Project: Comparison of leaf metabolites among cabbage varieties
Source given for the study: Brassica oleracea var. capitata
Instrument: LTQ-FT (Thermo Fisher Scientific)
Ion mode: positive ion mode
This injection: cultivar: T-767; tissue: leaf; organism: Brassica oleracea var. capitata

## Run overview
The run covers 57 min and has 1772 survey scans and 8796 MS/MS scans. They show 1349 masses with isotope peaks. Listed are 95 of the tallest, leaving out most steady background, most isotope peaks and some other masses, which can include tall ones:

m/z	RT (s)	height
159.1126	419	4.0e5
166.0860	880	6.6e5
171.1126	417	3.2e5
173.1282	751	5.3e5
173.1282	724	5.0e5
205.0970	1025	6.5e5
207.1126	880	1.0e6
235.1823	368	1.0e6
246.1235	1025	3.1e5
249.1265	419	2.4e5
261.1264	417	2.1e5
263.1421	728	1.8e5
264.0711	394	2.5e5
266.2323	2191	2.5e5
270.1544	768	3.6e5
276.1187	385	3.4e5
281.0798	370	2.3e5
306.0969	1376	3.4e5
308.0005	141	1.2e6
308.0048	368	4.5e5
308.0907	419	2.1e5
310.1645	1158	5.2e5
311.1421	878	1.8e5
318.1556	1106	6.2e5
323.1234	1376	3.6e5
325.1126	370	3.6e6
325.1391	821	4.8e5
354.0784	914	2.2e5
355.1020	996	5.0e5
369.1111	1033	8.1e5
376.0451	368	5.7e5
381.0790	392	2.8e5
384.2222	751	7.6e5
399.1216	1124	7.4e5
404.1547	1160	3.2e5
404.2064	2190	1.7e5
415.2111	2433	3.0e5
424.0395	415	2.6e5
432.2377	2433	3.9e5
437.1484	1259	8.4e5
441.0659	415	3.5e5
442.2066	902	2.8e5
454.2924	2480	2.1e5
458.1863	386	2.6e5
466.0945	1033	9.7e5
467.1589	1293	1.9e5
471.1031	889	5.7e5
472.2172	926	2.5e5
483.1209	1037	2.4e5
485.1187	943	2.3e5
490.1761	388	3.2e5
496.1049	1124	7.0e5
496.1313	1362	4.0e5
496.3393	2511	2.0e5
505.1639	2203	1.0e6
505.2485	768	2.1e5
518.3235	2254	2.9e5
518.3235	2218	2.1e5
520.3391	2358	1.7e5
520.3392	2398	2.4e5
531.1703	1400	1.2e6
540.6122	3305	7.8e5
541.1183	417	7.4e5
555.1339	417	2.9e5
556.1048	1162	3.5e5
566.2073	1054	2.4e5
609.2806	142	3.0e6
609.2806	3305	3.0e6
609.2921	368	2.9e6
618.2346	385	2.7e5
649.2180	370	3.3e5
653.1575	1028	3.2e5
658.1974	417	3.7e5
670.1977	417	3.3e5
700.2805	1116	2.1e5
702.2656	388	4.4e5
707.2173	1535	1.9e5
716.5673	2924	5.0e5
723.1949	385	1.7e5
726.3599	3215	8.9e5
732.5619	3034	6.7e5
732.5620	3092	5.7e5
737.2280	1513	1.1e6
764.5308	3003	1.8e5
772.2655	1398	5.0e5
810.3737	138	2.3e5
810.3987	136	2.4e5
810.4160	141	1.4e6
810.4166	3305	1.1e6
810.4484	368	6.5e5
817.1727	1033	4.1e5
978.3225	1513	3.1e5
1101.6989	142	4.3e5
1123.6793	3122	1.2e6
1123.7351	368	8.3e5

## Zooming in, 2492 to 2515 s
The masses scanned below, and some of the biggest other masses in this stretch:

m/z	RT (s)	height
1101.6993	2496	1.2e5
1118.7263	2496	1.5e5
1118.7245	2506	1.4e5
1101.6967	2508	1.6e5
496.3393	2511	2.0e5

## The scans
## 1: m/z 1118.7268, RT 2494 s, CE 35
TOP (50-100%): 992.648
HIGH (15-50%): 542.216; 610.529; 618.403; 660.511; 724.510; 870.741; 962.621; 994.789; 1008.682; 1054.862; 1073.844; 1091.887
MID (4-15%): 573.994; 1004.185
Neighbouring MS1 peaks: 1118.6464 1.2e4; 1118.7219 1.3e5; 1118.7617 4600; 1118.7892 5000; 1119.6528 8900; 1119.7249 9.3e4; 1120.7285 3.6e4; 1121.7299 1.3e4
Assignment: Tentative composition C60H96N9O11+. This ion alone may not settle the call. Confidence 0.75.

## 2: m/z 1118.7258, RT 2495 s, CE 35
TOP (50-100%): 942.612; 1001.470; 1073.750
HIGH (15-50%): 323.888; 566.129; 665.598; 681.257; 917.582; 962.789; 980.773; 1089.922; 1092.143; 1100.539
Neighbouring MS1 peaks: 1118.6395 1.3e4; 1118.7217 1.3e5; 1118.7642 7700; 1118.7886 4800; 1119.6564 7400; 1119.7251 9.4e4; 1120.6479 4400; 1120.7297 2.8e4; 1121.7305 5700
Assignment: Tentative composition C60H96N9O11+. This ion alone may not settle the call. Some main peaks are unassigned, so the spectrum may be mixed.

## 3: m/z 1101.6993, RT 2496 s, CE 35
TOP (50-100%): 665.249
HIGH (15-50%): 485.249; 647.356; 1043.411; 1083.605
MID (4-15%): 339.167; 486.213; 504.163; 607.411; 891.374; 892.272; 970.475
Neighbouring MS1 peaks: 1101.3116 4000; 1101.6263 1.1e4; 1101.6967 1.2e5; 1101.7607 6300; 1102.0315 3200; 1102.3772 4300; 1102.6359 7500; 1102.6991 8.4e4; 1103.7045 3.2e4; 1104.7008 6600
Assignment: Tentatively Aureobasidin A, CCC(C)C1NC(=O)C2CCCN2C(=O)C(Cc2ccccc2)N(C)C(=O)C(Cc2ccccc2)NC(=O)C(C(C)C)N(C)C(=O)C(C(C)CC)OC(=O)C(C(C)(C)O)N(C)C(=O)C(CC(C)C)NC(=O)C(C(C)C)N(C)C1=O or a related isomer (C60H92N8O11, [M+H]+). This scan alone may not settle the call. Confidence 0.52.
Peak formulas, by exact mass: m/z 665.249 C33H37N4O11+

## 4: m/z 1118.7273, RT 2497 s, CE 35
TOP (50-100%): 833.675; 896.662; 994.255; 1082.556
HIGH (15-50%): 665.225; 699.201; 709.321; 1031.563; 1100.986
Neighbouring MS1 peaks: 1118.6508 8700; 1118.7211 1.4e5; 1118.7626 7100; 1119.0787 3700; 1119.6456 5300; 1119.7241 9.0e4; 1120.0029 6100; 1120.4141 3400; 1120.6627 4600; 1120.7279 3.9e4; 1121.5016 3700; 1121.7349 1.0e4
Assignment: Tentative composition C60H96N9O11+. This ion alone may not settle the call. Confidence 0.74.
Peak formulas, by exact mass: m/z 709.321 C35H45N6O10+

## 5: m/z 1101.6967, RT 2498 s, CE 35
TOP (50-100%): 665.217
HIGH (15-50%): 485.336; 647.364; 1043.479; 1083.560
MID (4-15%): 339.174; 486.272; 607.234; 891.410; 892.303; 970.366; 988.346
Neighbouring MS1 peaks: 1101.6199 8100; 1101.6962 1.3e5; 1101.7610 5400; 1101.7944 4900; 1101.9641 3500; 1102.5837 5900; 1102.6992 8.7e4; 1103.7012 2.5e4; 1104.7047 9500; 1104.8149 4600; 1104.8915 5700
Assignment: Tentatively Aureobasidin A, CCC(C)C1NC(=O)C2CCCN2C(=O)C(Cc2ccccc2)N(C)C(=O)C(Cc2ccccc2)NC(=O)C(C(C)C)N(C)C(=O)C(C(C)CC)OC(=O)C(C(C)(C)O)N(C)C(=O)C(CC(C)C)NC(=O)C(C(C)C)N(C)C1=O or a related isomer (C60H92N8O11, [M+H]+). This scan alone may not settle the call. Confidence 0.52.
Peak formulas, by exact mass: m/z 665.217 C31H33N6O11+

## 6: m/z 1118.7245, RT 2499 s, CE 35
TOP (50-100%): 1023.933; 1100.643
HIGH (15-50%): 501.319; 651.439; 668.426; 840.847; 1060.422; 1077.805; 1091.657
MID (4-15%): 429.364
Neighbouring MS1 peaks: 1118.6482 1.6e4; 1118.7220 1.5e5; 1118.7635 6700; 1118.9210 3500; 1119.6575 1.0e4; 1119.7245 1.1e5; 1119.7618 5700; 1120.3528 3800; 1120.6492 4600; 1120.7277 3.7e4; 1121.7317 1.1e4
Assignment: Tentative composition C60H96N9O11+. This ion alone may not settle the call. Some main peaks are unassigned, so the spectrum may be mixed.

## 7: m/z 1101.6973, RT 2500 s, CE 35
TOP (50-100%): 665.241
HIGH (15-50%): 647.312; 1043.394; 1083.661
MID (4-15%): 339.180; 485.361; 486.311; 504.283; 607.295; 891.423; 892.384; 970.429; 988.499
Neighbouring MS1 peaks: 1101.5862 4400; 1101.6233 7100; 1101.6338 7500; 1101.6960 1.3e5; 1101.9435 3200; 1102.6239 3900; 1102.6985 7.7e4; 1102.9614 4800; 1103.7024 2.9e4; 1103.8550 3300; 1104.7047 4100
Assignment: Tentatively Aureobasidin A, CCC(C)C1NC(=O)C2CCCN2C(=O)C(Cc2ccccc2)N(C)C(=O)C(Cc2ccccc2)NC(=O)C(C(C)C)N(C)C(=O)C(C(C)CC)OC(=O)C(C(C)(C)O)N(C)C(=O)C(CC(C)C)NC(=O)C(C(C)C)N(C)C1=O or a related isomer (C60H92N8O11, [M+H]+). This scan alone may not settle the call. Confidence 0.52.
Peak formulas, by exact mass: m/z 665.241 C33H37N4O11+

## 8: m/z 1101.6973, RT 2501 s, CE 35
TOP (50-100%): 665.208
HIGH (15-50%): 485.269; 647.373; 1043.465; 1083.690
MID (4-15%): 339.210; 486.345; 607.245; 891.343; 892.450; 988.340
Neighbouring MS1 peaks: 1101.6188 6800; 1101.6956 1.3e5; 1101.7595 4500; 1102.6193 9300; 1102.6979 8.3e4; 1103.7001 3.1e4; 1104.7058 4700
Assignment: Tentatively Aureobasidin A, CCC(C)C1NC(=O)C2CCCN2C(=O)C(Cc2ccccc2)N(C)C(=O)C(Cc2ccccc2)NC(=O)C(C(C)C)N(C)C(=O)C(C(C)CC)OC(=O)C(C(C)(C)O)N(C)C(=O)C(CC(C)C)NC(=O)C(C(C)C)N(C)C1=O or a related isomer (C60H92N8O11, [M+H]+). This scan alone may not settle the call. Confidence 0.52.
Peak formulas, by exact mass: m/z 1083.690 C60H91N8O10+ (H2O lost)

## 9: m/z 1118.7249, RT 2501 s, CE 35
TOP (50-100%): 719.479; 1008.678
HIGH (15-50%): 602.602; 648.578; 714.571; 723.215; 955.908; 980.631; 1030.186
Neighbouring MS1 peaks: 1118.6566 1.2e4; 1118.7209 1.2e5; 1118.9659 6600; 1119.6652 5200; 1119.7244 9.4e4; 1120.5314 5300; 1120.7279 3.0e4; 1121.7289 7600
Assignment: Tentative composition C60H96N9O11+. This ion alone may not settle the call. Confidence 0.73.

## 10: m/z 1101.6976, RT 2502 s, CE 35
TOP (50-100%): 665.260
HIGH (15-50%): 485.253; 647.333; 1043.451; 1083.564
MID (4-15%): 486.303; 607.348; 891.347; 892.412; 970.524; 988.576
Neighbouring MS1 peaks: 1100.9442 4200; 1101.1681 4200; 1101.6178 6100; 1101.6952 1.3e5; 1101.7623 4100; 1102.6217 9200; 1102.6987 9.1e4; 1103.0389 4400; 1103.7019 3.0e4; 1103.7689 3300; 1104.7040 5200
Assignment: Tentatively Aureobasidin A, CCC(C)C1NC(=O)C2CCCN2C(=O)C(Cc2ccccc2)N(C)C(=O)C(Cc2ccccc2)NC(=O)C(C(C)C)N(C)C(=O)C(C(C)CC)OC(=O)C(C(C)(C)O)N(C)C(=O)C(CC(C)C)NC(=O)C(C(C)C)N(C)C1=O or a related isomer (C60H92N8O11, [M+H]+). This scan alone may not settle the call. Confidence 0.52.
Peak formulas, by exact mass: m/z 988.576 C53H78N7O11+ | m/z 665.260 C32H37N6O10+

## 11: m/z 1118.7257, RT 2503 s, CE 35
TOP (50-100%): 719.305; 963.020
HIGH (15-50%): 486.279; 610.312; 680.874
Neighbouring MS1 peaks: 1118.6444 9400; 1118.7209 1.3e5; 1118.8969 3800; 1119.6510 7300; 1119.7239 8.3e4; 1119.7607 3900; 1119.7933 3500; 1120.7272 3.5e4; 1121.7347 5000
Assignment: Tentative composition C60H96N9O11+. This ion alone may not settle the call. Some main peaks are unassigned, so the spectrum may be mixed.

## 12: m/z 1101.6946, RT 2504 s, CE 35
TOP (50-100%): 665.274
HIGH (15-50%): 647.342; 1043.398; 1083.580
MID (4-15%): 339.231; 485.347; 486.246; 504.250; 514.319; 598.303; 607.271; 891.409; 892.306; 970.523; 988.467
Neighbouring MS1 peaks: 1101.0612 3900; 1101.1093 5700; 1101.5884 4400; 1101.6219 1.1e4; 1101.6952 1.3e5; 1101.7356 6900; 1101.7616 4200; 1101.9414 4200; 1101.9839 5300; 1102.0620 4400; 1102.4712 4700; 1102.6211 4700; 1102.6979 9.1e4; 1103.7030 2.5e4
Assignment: Tentatively Aureobasidin A, CCC(C)C1NC(=O)C2CCCN2C(=O)C(Cc2ccccc2)N(C)C(=O)C(Cc2ccccc2)NC(=O)C(C(C)C)N(C)C(=O)C(C(C)CC)OC(=O)C(C(C)(C)O)N(C)C(=O)C(CC(C)C)NC(=O)C(C(C)C)N(C)C1=O or a related isomer (C60H92N8O11, [M+H]+). This scan alone may not settle the call. Confidence 0.52.

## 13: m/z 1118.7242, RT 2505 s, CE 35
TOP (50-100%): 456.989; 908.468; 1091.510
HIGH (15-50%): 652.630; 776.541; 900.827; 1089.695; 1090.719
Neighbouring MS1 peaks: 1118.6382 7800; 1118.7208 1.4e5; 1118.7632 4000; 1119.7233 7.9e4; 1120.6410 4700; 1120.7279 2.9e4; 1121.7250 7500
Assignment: Tentative composition C60H96N9O11+. This ion alone may not settle the call.

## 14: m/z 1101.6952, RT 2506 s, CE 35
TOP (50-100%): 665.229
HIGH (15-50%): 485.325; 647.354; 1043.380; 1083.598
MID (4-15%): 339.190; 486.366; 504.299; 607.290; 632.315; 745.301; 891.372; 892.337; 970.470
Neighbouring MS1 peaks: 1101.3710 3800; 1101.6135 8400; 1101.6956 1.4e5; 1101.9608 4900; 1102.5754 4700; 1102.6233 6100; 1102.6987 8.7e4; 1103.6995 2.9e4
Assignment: Tentatively Aureobasidin A, CCC(C)C1NC(=O)C2CCCN2C(=O)C(Cc2ccccc2)N(C)C(=O)C(Cc2ccccc2)NC(=O)C(C(C)C)N(C)C(=O)C(C(C)CC)OC(=O)C(C(C)(C)O)N(C)C(=O)C(CC(C)C)NC(=O)C(C(C)C)N(C)C1=O or a related isomer (C60H92N8O11, [M+H]+). This scan alone may not settle the call. Confidence 0.52.
Peak formulas, by exact mass: m/z 745.301 C39H45N4O11+ | m/z 665.229 C30H33N8O10+

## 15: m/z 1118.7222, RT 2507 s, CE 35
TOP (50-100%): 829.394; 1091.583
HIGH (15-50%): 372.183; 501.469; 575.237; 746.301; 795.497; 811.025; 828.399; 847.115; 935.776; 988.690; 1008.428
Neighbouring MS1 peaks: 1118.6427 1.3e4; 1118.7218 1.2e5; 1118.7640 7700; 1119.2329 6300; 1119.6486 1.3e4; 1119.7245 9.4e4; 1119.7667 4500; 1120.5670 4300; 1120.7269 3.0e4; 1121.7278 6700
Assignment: Tentative composition C60H96N9O11+. This ion alone may not settle the call. Some main peaks are unassigned, so the spectrum may be mixed.

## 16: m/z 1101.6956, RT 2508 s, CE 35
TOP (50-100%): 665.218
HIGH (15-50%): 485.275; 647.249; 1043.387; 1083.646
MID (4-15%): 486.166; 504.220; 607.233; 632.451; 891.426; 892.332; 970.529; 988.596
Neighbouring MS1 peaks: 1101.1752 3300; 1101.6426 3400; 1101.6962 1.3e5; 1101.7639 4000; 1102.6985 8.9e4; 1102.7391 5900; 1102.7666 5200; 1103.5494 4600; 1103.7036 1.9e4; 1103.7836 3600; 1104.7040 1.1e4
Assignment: Tentatively Aureobasidin A, CCC(C)C1NC(=O)C2CCCN2C(=O)C(Cc2ccccc2)N(C)C(=O)C(Cc2ccccc2)NC(=O)C(C(C)C)N(C)C(=O)C(C(C)CC)OC(=O)C(C(C)(C)O)N(C)C(=O)C(CC(C)C)NC(=O)C(C(C)C)N(C)C1=O or a related isomer (C60H92N8O11, [M+H]+). This scan alone may not settle the call. Confidence 0.52.
Peak formulas, by exact mass: m/z 665.218 C31H33N6O11+

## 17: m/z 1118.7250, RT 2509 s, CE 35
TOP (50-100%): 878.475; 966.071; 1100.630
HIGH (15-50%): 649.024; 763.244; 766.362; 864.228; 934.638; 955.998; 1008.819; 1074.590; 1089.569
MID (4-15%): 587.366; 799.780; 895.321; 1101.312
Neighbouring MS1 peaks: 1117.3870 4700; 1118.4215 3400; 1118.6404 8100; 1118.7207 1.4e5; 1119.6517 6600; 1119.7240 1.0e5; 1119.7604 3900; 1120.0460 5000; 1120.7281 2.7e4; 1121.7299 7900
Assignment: Tentative composition C60H96N9O11+. This ion alone may not settle the call. Some main peaks are unassigned, so the spectrum may be mixed.

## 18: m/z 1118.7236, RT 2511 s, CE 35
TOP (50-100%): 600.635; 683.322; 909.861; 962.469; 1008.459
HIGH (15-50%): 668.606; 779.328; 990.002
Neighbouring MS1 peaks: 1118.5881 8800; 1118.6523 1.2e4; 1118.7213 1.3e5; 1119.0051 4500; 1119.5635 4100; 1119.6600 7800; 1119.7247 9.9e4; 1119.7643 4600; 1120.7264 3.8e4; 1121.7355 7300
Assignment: Tentative composition C60H96N9O11+. This ion alone may not settle the call. Some main peaks are unassigned, so the spectrum may be mixed.

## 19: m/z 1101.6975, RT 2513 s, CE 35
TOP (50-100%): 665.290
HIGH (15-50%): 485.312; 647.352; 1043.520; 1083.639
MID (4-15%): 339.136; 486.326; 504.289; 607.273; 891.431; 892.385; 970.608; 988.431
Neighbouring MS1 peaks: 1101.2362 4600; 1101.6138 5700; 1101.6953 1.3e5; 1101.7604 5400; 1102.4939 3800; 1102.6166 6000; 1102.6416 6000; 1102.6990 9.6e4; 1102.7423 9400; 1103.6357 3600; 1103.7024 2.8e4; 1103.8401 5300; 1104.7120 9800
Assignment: Tentatively Aureobasidin A, CCC(C)C1NC(=O)C2CCCN2C(=O)C(Cc2ccccc2)N(C)C(=O)C(Cc2ccccc2)NC(=O)C(C(C)C)N(C)C(=O)C(C(C)CC)OC(=O)C(C(C)(C)O)N(C)C(=O)C(CC(C)C)NC(=O)C(C(C)C)N(C)C1=O or a related isomer (C60H92N8O11, [M+H]+). Confidence 0.56.

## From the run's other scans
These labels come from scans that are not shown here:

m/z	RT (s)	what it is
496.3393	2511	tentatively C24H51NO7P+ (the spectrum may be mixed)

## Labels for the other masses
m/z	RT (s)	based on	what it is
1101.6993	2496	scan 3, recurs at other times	tentatively Aureobasidin A or an isomer, C60H92N8O11 [M+H]+ (perhaps background, or a peak's tail)
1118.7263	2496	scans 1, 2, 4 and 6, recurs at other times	tentatively C60H96N9O11+ (perhaps background, or a peak's tail)
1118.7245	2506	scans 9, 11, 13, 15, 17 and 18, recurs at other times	tentatively C60H96N9O11+ (perhaps background, or a peak's tail)
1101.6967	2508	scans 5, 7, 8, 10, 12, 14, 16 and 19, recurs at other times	tentatively Aureobasidin A or an isomer, C60H92N8O11 [M+H]+ (perhaps background, or a peak's tail)